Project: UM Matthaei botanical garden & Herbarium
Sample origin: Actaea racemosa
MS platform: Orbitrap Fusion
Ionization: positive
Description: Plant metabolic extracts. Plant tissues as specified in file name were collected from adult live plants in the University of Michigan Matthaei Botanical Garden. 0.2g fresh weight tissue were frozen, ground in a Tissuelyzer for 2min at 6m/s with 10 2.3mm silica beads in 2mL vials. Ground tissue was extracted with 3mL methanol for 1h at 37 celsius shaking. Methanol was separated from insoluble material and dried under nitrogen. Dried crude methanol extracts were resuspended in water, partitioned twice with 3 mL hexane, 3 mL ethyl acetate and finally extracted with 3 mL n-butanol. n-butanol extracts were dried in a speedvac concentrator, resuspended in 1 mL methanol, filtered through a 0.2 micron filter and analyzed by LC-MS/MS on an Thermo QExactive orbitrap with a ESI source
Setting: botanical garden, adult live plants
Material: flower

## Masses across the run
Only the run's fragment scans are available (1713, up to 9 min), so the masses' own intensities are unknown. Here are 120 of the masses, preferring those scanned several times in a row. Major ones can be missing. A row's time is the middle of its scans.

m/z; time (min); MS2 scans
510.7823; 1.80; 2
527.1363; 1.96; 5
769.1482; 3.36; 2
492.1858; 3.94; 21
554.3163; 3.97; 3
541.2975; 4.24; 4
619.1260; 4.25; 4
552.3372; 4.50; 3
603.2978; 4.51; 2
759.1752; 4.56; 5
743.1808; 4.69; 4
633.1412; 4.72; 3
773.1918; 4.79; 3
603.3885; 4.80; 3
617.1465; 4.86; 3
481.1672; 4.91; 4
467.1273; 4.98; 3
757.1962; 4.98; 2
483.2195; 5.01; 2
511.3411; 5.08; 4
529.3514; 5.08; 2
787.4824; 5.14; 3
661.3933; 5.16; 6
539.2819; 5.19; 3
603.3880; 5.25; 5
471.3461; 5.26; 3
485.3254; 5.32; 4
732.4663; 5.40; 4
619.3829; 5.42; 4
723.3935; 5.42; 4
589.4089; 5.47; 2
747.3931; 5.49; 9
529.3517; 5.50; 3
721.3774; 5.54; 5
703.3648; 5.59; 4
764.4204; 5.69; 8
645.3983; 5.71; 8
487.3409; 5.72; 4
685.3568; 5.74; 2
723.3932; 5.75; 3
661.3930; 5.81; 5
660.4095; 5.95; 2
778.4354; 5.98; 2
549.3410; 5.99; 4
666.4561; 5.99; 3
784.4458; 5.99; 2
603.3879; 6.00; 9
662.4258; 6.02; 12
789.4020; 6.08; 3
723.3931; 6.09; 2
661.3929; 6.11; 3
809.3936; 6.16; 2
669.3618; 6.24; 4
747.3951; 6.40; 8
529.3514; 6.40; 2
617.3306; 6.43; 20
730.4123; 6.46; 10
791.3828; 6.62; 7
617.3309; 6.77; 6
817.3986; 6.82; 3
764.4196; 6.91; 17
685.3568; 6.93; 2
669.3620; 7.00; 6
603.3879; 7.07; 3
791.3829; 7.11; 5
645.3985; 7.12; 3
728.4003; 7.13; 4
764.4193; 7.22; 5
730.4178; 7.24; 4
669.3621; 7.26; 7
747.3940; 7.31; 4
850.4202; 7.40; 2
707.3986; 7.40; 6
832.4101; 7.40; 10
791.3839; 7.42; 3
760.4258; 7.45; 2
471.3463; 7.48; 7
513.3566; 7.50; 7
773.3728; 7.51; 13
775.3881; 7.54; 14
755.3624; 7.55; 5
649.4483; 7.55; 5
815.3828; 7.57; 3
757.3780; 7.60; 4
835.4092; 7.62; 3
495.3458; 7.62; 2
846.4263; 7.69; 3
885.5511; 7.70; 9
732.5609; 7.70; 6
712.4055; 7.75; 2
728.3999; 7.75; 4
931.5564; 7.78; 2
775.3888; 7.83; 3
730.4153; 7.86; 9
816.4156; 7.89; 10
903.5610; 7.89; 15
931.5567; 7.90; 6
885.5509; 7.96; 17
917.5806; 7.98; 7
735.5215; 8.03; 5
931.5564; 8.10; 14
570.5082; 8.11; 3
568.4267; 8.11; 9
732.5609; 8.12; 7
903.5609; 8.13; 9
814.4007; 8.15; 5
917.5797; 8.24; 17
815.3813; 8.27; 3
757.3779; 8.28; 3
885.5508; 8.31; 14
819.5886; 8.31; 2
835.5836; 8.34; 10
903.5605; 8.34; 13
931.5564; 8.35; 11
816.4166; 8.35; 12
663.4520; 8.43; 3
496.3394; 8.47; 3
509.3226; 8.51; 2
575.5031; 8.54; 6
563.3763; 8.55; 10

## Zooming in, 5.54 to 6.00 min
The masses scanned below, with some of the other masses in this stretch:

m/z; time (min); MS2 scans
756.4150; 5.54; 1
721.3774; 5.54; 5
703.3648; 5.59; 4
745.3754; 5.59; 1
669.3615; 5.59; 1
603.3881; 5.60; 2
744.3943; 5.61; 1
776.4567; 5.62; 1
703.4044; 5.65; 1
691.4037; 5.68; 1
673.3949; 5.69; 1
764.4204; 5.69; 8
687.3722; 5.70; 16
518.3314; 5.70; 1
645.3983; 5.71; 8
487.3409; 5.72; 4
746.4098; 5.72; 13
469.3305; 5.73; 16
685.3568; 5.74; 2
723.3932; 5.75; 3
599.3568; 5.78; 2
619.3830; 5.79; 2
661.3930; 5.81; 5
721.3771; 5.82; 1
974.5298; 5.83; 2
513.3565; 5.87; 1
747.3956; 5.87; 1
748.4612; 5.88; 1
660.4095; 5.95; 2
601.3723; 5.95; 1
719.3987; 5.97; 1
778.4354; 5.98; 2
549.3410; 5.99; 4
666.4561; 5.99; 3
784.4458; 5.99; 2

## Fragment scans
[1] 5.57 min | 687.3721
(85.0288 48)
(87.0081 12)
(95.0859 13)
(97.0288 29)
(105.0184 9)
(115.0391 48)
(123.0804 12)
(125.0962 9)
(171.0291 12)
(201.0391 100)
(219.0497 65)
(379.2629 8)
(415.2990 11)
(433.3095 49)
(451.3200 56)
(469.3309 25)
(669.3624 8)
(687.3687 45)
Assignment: Best ion formula, uncertain: C38H55O11+. Estimated probability 0.76.
Peak assignments:
85.0288 C4H5O2+
87.0081 C3H3O3+
95.0859 C7H11+
97.0288 C5H5O2+
105.0184 C3H5O4+
115.0391 C5H7O3+
123.0804 C8H11O+
125.0962 C8H13O+
171.0291 C7H7O5+
219.0497 C8H11O7+
379.2629 C26H35O2+
415.2990 C30H39O+
433.3095 C30H41O2+
451.3200 C30H43O3+
469.3309 C30H45O4+
669.3624 C38H53O10+ (H2O lost)
687.3687 C38H55O11+ precursor

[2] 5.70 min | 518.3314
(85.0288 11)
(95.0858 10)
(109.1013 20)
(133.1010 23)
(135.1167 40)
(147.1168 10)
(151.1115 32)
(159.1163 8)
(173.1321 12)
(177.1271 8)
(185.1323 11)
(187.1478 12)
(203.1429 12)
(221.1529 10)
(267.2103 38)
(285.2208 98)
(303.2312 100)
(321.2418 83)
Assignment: Likely formula C26H44O9 ([M+NH4]+, ion C26H48NO9+). Estimated probability 0.92. Likely class: Prenol lipids.
Peak assignments:
85.0288 C4H5O2+
95.0858 C7H11+
109.1013 C8H13+
133.1010 C10H13+
135.1167 C10H15+
147.1168 C11H15+
151.1115 C10H15O+
173.1321 C13H17+
177.1271 C12H17O+
185.1323 C14H17+
203.1429 C14H19O+
221.1529 C14H21O2+
267.2103 C20H27+
321.2418 C20H33O3+

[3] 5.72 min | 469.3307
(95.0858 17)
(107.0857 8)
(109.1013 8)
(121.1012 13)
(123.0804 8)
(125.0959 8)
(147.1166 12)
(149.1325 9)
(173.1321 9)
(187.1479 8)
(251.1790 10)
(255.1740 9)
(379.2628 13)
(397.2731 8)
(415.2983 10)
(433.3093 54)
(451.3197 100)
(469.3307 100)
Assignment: Ion formula C30H45O4+; adduct and structure open. Estimated probability 1.00. Likely class: Steroids and steroid derivatives. Possibly formed in the source.
Peak assignments:
95.0858 C7H11+
107.0857 C8H11+
109.1013 C8H13+
123.0804 C8H11O+
125.0959 C8H13O+
147.1166 C11H15+
149.1325 C11H17+
173.1321 C13H17+
251.1790 C19H23+
255.1740 C18H23O+
379.2628 C26H35O2+ (C4H10O2 lost)
397.2731 C26H37O3+ (C4H8O lost)
415.2983 C30H39O+ (3 H2O lost)
433.3093 C30H41O2+ (2 H2O lost)
451.3197 C30H43O3+ (H2O lost)
469.3307 C30H45O4+ precursor

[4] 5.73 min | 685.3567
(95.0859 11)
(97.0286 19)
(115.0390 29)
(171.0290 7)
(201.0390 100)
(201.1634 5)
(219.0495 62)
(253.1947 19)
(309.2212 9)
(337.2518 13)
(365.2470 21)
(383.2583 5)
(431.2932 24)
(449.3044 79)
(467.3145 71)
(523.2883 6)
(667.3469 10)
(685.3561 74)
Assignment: Best ion formula, uncertain: C36H54NaO11+. A better scan would help confirm this. Estimated probability 0.64.
Peak assignments:
95.0859 C7H11+
97.0286 C5H5O2+
115.0390 C5H7O3+
171.0290 C7H7O5+
201.1634 C15H21+
219.0495 C8H11O7+
253.1947 C19H25+
309.2212 C22H29O+
383.2583 C25H35O3+
667.3469 C36H52NaO10+ (H2O lost)
685.3561 C36H54NaO11+ precursor

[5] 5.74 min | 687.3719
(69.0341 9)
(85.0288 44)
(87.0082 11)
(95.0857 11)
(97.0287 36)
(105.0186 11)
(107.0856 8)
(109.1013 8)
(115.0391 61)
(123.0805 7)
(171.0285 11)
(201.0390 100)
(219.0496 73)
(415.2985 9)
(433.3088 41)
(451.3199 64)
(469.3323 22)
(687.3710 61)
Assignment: Best ion formula, uncertain: C36H56NaO11+. Another ion of the same compound would help confirm this. Estimated probability 0.90.
Peak assignments:
69.0341 C4H5O+
85.0288 C4H5O2+
87.0082 C3H3O3+
95.0857 C7H11+
97.0287 C5H5O2+
105.0186 C3H5O4+
107.0856 C8H11+
109.1013 C8H13+
115.0391 C5H7O3+
123.0805 C8H11O+
171.0285 C7H7O5+
219.0496 C8H11O7+
415.2985 C28H40NaO+
469.3323 C30H45O4+
687.3710 C36H56NaO11+ precursor

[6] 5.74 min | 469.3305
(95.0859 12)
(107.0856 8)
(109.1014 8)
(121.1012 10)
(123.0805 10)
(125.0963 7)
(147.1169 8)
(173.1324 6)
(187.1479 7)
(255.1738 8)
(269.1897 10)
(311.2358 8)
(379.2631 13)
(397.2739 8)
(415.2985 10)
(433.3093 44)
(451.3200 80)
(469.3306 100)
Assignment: Ion formula C30H45O4+; adduct and structure open. Estimated probability 1.00. Likely class: Steroids and steroid derivatives. Possibly formed in the source.
Peak assignments:
95.0859 C7H11+
107.0856 C8H11+
109.1014 C8H13+
123.0805 C8H11O+
125.0963 C8H13O+
147.1169 C11H15+
173.1324 C13H17+
255.1738 C18H23O+
269.1897 C19H25O+
311.2358 C22H31O+
379.2631 C26H35O2+ (C4H10O2 lost)
397.2739 C26H37O3+ (C4H8O lost)
415.2985 C30H39O+ (3 H2O lost)
433.3093 C30H41O2+ (2 H2O lost)
451.3200 C30H43O3+ (H2O lost)
469.3306 C30H45O4+ precursor

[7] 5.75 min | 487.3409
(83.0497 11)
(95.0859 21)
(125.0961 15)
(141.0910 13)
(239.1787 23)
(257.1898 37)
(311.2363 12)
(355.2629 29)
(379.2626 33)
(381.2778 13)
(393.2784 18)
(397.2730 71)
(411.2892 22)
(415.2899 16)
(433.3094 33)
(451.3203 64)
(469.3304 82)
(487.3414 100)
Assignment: Ion formula C30H47O5+; adduct and structure open. Estimated probability 1.00.
Peak assignments:
83.0497 C5H7O+
95.0859 C7H11+
125.0961 C8H13O+
141.0910 C8H13O2+
239.1787 C18H23+
257.1898 C18H25O+
311.2363 C22H31O+
355.2629 C24H35O2+
381.2778 C26H37O2+
393.2784 C27H37O2+
397.2730 C26H37O3+ (C4H10O2 lost)
411.2892 C27H39O3+ (C3H8O2 lost)
433.3094 C30H41O2+ (3 H2O lost)
451.3203 C30H43O3+ (2 H2O lost)
469.3304 C30H45O4+ (H2O lost)
487.3414 C30H47O5+ precursor

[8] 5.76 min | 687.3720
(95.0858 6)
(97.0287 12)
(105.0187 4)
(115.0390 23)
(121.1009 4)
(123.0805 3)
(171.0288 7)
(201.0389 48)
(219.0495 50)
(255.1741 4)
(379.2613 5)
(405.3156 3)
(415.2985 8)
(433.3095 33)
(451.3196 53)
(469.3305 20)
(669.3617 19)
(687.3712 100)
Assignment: Ion formula C36H56NaO11+; adduct and structure open. Another ion of the same compound would help confirm this. Estimated probability 0.93.
Peak assignments:
95.0858 C7H11+
97.0287 C5H5O2+
105.0187 C3H5O4+
115.0390 C5H7O3+
123.0805 C8H11O+
171.0288 C7H7O5+
219.0495 C8H11O7+
255.1741 C18H23O+
379.2613 C24H36NaO2+
405.3156 C29H41O+
415.2985 C28H40NaO+
669.3617 C36H54NaO10+ (H2O lost)
687.3712 C36H56NaO11+ precursor

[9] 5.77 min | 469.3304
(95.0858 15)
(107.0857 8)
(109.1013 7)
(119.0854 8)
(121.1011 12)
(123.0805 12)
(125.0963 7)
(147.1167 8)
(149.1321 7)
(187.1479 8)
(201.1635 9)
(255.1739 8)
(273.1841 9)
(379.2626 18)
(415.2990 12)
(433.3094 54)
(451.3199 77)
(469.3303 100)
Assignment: Ion formula C30H45O4+; adduct and structure open. Estimated probability 1.00. Likely class: Steroids and steroid derivatives. Possibly formed in the source.
Peak assignments:
95.0858 C7H11+
107.0857 C8H11+
109.1013 C8H13+
119.0854 C9H11+
123.0805 C8H11O+
125.0963 C8H13O+
147.1167 C11H15+
149.1321 C11H17+
201.1635 C15H21+
255.1739 C18H23O+
273.1841 C18H25O2+
379.2626 C26H35O2+ (C4H10O2 lost)
415.2990 C30H39O+ (3 H2O lost)
433.3094 C30H41O2+ (2 H2O lost)
451.3199 C30H43O3+ (H2O lost)
469.3303 C30H45O4+ precursor

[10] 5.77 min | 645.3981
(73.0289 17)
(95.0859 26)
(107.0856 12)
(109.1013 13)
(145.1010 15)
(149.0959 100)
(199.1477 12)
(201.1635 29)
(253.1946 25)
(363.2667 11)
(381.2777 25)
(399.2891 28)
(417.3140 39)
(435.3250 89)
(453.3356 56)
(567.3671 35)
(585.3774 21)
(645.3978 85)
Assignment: Ion formula C37H57O9+; adduct and structure open. Estimated probability 0.98.
Peak assignments:
73.0289 C3H5O2+
95.0859 C7H11+
107.0856 C8H11+
109.1013 C8H13+
145.1010 C11H13+
149.0959 C10H13O+
199.1477 C15H19+
201.1635 C15H21+
253.1946 C19H25+
381.2777 C26H37O2+
399.2891 C26H39O3+
417.3140 C30H41O+
435.3250 C30H43O2+
453.3356 C30H45O3+
567.3671 C35H51O6+ (C2H6O3 lost)
585.3774 C35H53O7+ (C2H4O2 lost)
645.3978 C37H57O9+ precursor

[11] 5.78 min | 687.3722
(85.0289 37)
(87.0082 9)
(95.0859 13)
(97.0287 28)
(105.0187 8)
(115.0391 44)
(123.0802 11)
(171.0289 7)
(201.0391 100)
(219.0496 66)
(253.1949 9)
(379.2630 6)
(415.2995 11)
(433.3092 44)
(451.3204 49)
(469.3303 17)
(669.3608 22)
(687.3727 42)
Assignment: Best ion formula, uncertain: C36H56NaO11+. Another ion of the same compound would help confirm this. Estimated probability 0.88.
Peak assignments:
85.0289 C4H5O2+
87.0082 C3H3O3+
95.0859 C7H11+
97.0287 C5H5O2+
105.0187 C3H5O4+
115.0391 C5H7O3+
123.0802 C8H11O+
171.0289 C7H7O5+
219.0496 C8H11O7+
253.1949 C19H25+
415.2995 C28H40NaO+
669.3608 C36H54NaO10+ (H2O lost)
687.3727 C36H56NaO11+ precursor

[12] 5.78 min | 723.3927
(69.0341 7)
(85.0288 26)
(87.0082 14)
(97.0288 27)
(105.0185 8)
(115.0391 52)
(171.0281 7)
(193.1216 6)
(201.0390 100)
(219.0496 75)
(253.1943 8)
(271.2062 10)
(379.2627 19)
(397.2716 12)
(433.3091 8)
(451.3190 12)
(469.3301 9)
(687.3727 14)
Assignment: Likely formula C38H58O13 ([M+H]+, ion C38H59O13+). Estimated probability 0.86. Likely class: Steroids and steroid derivatives.
Peak assignments:
69.0341 C4H5O+
85.0288 C4H5O2+
87.0082 C3H3O3+
97.0288 C5H5O2+
105.0185 C3H5O4+
115.0391 C5H7O3+
171.0281 C7H7O5+
193.1216 C12H17O2+
219.0496 C8H11O7+
253.1943 C19H25+
271.2062 C19H27O+
379.2627 C26H35O2+
433.3091 C30H41O2+
451.3190 C30H43O3+
469.3301 C30H45O4+
687.3727 C38H55O11+ (2 H2O lost)

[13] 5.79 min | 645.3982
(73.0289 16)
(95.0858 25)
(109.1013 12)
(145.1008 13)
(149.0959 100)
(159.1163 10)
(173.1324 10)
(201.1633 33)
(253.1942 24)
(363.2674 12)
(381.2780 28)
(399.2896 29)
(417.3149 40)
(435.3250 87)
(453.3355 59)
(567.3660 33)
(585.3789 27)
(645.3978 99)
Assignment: Ion formula C37H57O9+; adduct and structure open. Estimated probability 0.98.
Peak assignments:
73.0289 C3H5O2+
95.0858 C7H11+
109.1013 C8H13+
145.1008 C11H13+
149.0959 C10H13O+
173.1324 C13H17+
201.1633 C15H21+
253.1942 C19H25+
363.2674 C26H35O+
381.2780 C26H37O2+
399.2896 C26H39O3+
417.3149 C30H41O+
435.3250 C30H43O2+
453.3355 C30H45O3+
567.3660 C35H51O6+ (C2H6O3 lost)
585.3789 C35H53O7+ (C2H4O2 lost)
645.3978 C37H57O9+ precursor

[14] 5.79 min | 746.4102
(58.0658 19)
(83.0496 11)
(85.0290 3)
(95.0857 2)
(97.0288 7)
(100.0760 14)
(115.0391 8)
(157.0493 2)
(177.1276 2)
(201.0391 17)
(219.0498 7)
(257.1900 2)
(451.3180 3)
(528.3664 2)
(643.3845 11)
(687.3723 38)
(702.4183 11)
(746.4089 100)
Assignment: Best ion formula, uncertain: C40H60NO12+. Another ion of the same compound would help confirm this. Estimated probability 0.53.
Peak assignments:
58.0658 C3H8N+
83.0496 C5H7O+
85.0290 C4H5O2+
95.0857 C7H11+
97.0288 C5H5O2+
100.0760 C5H10NO+
115.0391 C5H7O3+
157.0493 C7H9O4+
177.1276 C12H17O+
219.0498 C8H11O7+
257.1900 C18H25O+
643.3845 C37H55O9+
687.3723 C38H55O11+ (C2H5NO lost)
702.4183 C39H60NO10+ (CO2 lost)
746.4089 C40H60NO12+ precursor

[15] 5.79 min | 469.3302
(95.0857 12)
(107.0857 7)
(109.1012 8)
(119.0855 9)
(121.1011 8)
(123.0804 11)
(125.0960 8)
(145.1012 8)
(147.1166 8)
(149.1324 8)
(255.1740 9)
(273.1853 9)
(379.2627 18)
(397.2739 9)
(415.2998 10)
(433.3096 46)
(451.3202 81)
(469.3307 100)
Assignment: Ion formula C30H45O4+; adduct and structure open. Estimated probability 1.00. Likely class: Steroids and steroid derivatives. Possibly formed in the source.
Peak assignments:
95.0857 C7H11+
107.0857 C8H11+
109.1012 C8H13+
119.0855 C9H11+
123.0804 C8H11O+
125.0960 C8H13O+
145.1012 C11H13+
147.1166 C11H15+
149.1324 C11H17+
255.1740 C18H23O+
273.1853 C18H25O2+
379.2627 C26H35O2+ (C4H10O2 lost)
397.2739 C26H37O3+ (C4H8O lost)
415.2998 C30H39O+ (3 H2O lost)
433.3096 C30H41O2+ (2 H2O lost)
451.3202 C30H43O3+ (H2O lost)
469.3307 C30H45O4+ precursor

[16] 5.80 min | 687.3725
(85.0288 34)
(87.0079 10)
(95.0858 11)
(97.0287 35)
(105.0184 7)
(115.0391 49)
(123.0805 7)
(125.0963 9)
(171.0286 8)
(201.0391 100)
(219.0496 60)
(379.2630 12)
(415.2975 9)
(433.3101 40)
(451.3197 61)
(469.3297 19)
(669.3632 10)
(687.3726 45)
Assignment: Best ion formula, uncertain: C36H56NaO11+. Another ion of the same compound would help confirm this. Estimated probability 0.81.
Peak assignments:
85.0288 C4H5O2+
87.0079 C3H3O3+
95.0858 C7H11+
97.0287 C5H5O2+
105.0184 C3H5O4+
115.0391 C5H7O3+
123.0805 C8H11O+
125.0963 C8H13O+
171.0286 C7H7O5+
219.0496 C8H11O7+
415.2975 C28H40NaO+
669.3632 C36H54NaO10+ (H2O lost)
687.3726 C36H56NaO11+ precursor

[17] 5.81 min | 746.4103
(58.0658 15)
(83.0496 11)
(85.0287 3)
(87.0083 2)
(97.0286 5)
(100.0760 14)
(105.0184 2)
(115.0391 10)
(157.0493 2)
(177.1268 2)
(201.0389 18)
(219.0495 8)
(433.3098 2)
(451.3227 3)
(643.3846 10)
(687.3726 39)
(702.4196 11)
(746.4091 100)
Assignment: Best ion formula, uncertain: C40H60NO12+. Another ion of the same compound would help confirm this. Estimated probability 0.58.
Peak assignments:
58.0658 C3H8N+
83.0496 C5H7O+
85.0287 C4H5O2+
87.0083 C3H3O3+
97.0286 C5H5O2+
100.0760 C5H10NO+
105.0184 C3H5O4+
115.0391 C5H7O3+
157.0493 C7H9O4+
177.1268 C12H17O+
219.0495 C8H11O7+
433.3098 C30H41O2+
451.3227 C30H43O3+
643.3846 C37H55O9+
687.3726 C38H55O11+ (C2H5NO lost)
702.4196 C39H60NO10+ (CO2 lost)
746.4091 C40H60NO12+ precursor

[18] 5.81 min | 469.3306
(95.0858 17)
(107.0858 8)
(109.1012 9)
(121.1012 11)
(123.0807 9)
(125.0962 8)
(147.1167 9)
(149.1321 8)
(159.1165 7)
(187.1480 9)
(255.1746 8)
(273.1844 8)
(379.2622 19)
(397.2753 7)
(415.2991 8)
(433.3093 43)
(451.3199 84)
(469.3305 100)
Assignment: Ion formula C30H45O4+; adduct and structure open. Estimated probability 1.00. Likely class: Steroids and steroid derivatives. Possibly formed in the source.
Peak assignments:
95.0858 C7H11+
107.0858 C8H11+
109.1012 C8H13+
123.0807 C8H11O+
125.0962 C8H13O+
147.1167 C11H15+
149.1321 C11H17+
255.1746 C18H23O+
273.1844 C18H25O2+
379.2622 C26H35O2+ (C4H10O2 lost)
397.2753 C26H37O3+ (C4H8O lost)
415.2991 C30H39O+ (3 H2O lost)
433.3093 C30H41O2+ (2 H2O lost)
451.3199 C30H43O3+ (H2O lost)
469.3305 C30H45O4+ precursor

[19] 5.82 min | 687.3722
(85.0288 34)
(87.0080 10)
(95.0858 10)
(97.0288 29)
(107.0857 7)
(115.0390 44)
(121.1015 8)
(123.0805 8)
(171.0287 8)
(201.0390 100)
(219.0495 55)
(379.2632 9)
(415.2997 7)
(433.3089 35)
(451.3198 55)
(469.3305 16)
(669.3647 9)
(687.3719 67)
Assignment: Ion formula C36H56NaO11+; adduct and structure open. Another ion of the same compound would help confirm this. Estimated probability 0.91.
Peak assignments:
85.0288 C4H5O2+
87.0080 C3H3O3+
95.0858 C7H11+
97.0288 C5H5O2+
107.0857 C8H11+
115.0390 C5H7O3+
123.0805 C8H11O+
171.0287 C7H7O5+
219.0495 C8H11O7+
379.2632 C26H35O2+
415.2997 C28H40NaO+
669.3647 C36H54NaO10+ (H2O lost)
687.3719 C36H56NaO11+ precursor

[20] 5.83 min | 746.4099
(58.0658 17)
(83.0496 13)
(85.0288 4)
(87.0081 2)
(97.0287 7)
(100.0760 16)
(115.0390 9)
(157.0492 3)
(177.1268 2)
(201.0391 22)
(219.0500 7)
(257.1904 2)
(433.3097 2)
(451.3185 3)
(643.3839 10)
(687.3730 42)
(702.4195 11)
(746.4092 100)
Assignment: Best ion formula, uncertain: C40H60NO12+. Another ion of the same compound would help confirm this. Estimated probability 0.66.
Peak assignments:
58.0658 C3H8N+
83.0496 C5H7O+
85.0288 C4H5O2+
87.0081 C3H3O3+
97.0287 C5H5O2+
100.0760 C5H10NO+
115.0390 C5H7O3+
157.0492 C7H9O4+
177.1268 C12H17O+
219.0500 C8H11O7+
257.1904 C18H25O+
433.3097 C30H41O2+
643.3839 C37H55O9+
687.3730 C38H55O11+ (C2H5NO lost)
702.4195 C39H60NO10+ (CO2 lost)
746.4092 C40H60NO12+ precursor

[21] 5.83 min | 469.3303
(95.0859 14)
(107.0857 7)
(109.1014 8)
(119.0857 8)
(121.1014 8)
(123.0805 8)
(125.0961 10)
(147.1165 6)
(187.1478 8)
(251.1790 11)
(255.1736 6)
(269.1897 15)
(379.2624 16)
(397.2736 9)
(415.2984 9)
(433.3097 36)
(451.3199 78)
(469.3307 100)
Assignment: Ion formula C30H45O4+; adduct and structure open. Estimated probability 1.00. Likely class: Steroids and steroid derivatives. Possibly formed in the source.
Peak assignments:
95.0859 C7H11+
107.0857 C8H11+
109.1014 C8H13+
119.0857 C9H11+
123.0805 C8H11O+
125.0961 C8H13O+
147.1165 C11H15+
251.1790 C19H23+
255.1736 C18H23O+
269.1897 C19H25O+
379.2624 C26H35O2+ (C4H10O2 lost)
397.2736 C26H37O3+ (C4H8O lost)
415.2984 C30H39O+ (3 H2O lost)
433.3097 C30H41O2+ (2 H2O lost)
451.3199 C30H43O3+ (H2O lost)
469.3307 C30H45O4+ precursor

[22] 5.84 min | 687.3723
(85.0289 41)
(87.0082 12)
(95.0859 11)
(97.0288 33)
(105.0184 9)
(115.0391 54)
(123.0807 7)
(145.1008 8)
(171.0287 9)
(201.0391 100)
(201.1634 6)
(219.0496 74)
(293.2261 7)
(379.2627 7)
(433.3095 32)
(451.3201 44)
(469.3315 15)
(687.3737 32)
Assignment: Ion formula C36H56NaO11+; adduct and structure open. Another ion of the same compound would help confirm this. Estimated probability 0.92.
Peak assignments:
85.0289 C4H5O2+
87.0082 C3H3O3+
95.0859 C7H11+
97.0288 C5H5O2+
105.0184 C3H5O4+
115.0391 C5H7O3+
123.0807 C8H11O+
145.1008 C11H13+
171.0287 C7H7O5+
201.1634 C15H21+
219.0496 C8H11O7+
293.2261 C22H29+
687.3737 C36H56NaO11+ precursor

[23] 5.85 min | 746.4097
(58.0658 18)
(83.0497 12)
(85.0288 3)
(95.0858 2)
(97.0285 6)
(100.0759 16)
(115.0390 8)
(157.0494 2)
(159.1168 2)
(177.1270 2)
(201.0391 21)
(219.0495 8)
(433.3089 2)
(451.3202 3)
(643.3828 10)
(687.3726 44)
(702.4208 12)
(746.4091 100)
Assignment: Losses from the precursor: CO2 to 702.4208. By mass alone: 115.0390 C5H7O3+, 100.0759 C5H10NO+, 97.0285 C5H5O2+, 85.0288 C4H5O2+, 83.0497 C5H7O+, 58.0658 C3H8N+. Formula candidates: C40H60NO12+, score 0.27.

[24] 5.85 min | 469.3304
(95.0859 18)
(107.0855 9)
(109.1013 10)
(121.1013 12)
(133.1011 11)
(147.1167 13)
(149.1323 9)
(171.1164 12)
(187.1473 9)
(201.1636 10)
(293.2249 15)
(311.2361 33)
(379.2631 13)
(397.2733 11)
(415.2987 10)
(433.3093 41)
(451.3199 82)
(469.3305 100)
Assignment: Ion formula C30H45O4+; adduct and structure open. Possibly formed in the source. Estimated probability 1.00.
Peak assignments:
95.0859 C7H11+
107.0855 C8H11+
109.1013 C8H13+
133.1011 C10H13+
147.1167 C11H15+
149.1323 C11H17+
171.1164 C13H15+
201.1636 C15H21+
311.2361 C22H31O+
379.2631 C26H35O2+ (C4H10O2 lost)
397.2733 C26H37O3+ (C4H8O lost)
415.2987 C30H39O+ (3 H2O lost)
433.3093 C30H41O2+ (2 H2O lost)
451.3199 C30H43O3+ (H2O lost)
469.3305 C30H45O4+ precursor

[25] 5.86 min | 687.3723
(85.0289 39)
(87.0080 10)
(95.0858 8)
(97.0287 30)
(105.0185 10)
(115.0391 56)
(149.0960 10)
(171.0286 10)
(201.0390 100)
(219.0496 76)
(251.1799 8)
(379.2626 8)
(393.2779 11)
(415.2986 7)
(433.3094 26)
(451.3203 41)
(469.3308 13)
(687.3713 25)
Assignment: Ion formula C36H56NaO11+; adduct and structure open. Another ion of the same compound would help confirm this. Estimated probability 0.91.
Peak assignments:
85.0289 C4H5O2+
87.0080 C3H3O3+
95.0858 C7H11+
97.0287 C5H5O2+
105.0185 C3H5O4+
115.0391 C5H7O3+
149.0960 C10H13O+
171.0286 C7H7O5+
219.0496 C8H11O7+
251.1799 C19H23+
415.2986 C28H40NaO+
687.3713 C36H56NaO11+ precursor

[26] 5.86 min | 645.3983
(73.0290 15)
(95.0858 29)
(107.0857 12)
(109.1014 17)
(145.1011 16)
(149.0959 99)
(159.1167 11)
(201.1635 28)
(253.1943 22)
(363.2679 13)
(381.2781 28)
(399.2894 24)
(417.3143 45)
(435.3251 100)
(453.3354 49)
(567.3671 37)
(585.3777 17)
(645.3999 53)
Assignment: Ion formula C37H57O9+; adduct and structure open. Estimated probability 0.98.
Peak assignments:
73.0290 C3H5O2+
95.0858 C7H11+
107.0857 C8H11+
109.1014 C8H13+
145.1011 C11H13+
149.0959 C10H13O+
201.1635 C15H21+
253.1943 C19H25+
363.2679 C26H35O+
381.2781 C26H37O2+
399.2894 C26H39O3+
417.3143 C30H41O+
435.3251 C30H43O2+
453.3354 C30H45O3+
567.3671 C35H51O6+ (C2H6O3 lost)
585.3777 C35H53O7+ (C2H4O2 lost)
645.3999 C37H57O9+ precursor

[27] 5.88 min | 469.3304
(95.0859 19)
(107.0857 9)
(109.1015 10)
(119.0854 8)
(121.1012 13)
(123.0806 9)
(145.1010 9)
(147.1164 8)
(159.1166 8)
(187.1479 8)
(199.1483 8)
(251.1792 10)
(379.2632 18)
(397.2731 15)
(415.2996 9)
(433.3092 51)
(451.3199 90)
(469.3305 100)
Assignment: Ion formula C30H45O4+; adduct and structure open. Estimated probability 1.00. Likely class: Steroids and steroid derivatives. Possibly formed in the source.
Peak assignments:
95.0859 C7H11+
107.0857 C8H11+
109.1015 C8H13+
119.0854 C9H11+
123.0806 C8H11O+
145.1010 C11H13+
147.1164 C11H15+
199.1483 C15H19+
251.1792 C19H23+
379.2632 C26H35O2+ (C4H10O2 lost)
397.2731 C26H37O3+ (C4H8O lost)
415.2996 C30H39O+ (3 H2O lost)
433.3092 C30H41O2+ (2 H2O lost)
451.3199 C30H43O3+ (H2O lost)
469.3305 C30H45O4+ precursor

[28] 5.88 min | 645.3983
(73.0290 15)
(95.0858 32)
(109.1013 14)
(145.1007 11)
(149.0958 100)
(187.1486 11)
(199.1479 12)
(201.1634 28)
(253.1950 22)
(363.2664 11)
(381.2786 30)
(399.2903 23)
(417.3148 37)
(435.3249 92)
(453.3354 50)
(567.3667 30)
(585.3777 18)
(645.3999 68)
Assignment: Ion formula C37H57O9+; adduct and structure open. Estimated probability 0.98.
Peak assignments:
73.0290 C3H5O2+
95.0858 C7H11+
109.1013 C8H13+
145.1007 C11H13+
149.0958 C10H13O+
199.1479 C15H19+
201.1634 C15H21+
253.1950 C19H25+
381.2786 C26H37O2+
399.2903 C26H39O3+
417.3148 C30H41O+
435.3249 C30H43O2+
453.3354 C30H45O3+
567.3667 C35H51O6+ (C2H6O3 lost)
585.3777 C35H53O7+ (C2H4O2 lost)
645.3999 C37H57O9+ precursor

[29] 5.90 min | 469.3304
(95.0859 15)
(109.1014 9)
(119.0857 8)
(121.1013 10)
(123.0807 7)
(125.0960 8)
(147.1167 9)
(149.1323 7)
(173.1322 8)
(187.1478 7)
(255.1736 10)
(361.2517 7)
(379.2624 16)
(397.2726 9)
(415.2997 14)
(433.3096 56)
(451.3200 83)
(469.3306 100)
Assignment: Ion formula C30H45O4+; adduct and structure open. Estimated probability 1.00. Likely class: Steroids and steroid derivatives.
Peak assignments:
95.0859 C7H11+
109.1014 C8H13+
119.0857 C9H11+
123.0807 C8H11O+
125.0960 C8H13O+
147.1167 C11H15+
149.1323 C11H17+
173.1322 C13H17+
255.1736 C18H23O+
379.2624 C26H35O2+ (C4H10O2 lost)
397.2726 C26H37O3+ (C4H8O lost)
415.2997 C30H39O+ (3 H2O lost)
433.3096 C30H41O2+ (2 H2O lost)
451.3200 C30H43O3+ (H2O lost)
469.3306 C30H45O4+ precursor

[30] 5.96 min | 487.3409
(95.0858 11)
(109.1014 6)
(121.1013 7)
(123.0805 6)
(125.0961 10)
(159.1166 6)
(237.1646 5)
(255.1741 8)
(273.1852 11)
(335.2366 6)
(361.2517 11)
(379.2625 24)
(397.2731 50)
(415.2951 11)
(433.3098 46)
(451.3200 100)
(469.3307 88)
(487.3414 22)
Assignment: Ion formula C30H47O5+; adduct and structure open. Estimated probability 1.00. Likely class: Steroids and steroid derivatives.
Peak assignments:
95.0858 C7H11+
109.1014 C8H13+
123.0805 C8H11O+
125.0961 C8H13O+
237.1646 C18H21+
255.1741 C18H23O+
273.1852 C18H25O2+
397.2731 C26H37O3+ (C4H10O2 lost)
433.3098 C30H41O2+ (3 H2O lost)
451.3200 C30H43O3+ (2 H2O lost)
469.3307 C30H45O4+ (H2O lost)
487.3414 C30H47O5+ precursor

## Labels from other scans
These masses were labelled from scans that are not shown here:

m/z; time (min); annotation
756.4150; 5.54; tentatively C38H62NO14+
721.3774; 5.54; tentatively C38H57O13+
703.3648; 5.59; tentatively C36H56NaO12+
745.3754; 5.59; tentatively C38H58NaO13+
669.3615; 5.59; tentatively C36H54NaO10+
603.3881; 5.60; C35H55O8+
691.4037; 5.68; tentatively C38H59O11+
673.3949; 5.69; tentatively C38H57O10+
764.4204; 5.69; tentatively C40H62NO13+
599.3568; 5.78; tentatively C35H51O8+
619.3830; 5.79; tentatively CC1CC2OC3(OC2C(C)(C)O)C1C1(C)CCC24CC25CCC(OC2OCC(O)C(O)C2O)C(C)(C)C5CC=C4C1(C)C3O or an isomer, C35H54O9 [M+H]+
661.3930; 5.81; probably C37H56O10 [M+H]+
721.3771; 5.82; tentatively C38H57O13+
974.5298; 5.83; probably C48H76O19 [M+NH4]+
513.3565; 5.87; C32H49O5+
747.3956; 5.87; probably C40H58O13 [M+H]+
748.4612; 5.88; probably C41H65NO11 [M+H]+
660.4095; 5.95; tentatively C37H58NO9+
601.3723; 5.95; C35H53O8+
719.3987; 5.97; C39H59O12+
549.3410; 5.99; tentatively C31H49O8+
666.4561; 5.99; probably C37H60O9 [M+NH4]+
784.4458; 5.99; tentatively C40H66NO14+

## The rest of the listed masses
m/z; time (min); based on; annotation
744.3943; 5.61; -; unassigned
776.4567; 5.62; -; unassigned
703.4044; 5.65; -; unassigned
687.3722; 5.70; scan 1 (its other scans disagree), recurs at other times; tentatively C38H55O11+ (perhaps background, or a peak's tail)
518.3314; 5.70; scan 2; probably C26H44O9 [M+NH4]+
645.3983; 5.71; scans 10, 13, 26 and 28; C37H57O9+
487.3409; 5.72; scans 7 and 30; C30H47O5+
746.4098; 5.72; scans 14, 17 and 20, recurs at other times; tentatively C40H60NO12+ (perhaps background, or a peak's tail)
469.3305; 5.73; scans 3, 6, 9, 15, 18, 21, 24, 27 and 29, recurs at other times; C30H45O4+ (perhaps background, or a peak's tail)
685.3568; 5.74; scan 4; tentatively C36H54NaO11+
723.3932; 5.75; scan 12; probably C38H58O13 [M+H]+
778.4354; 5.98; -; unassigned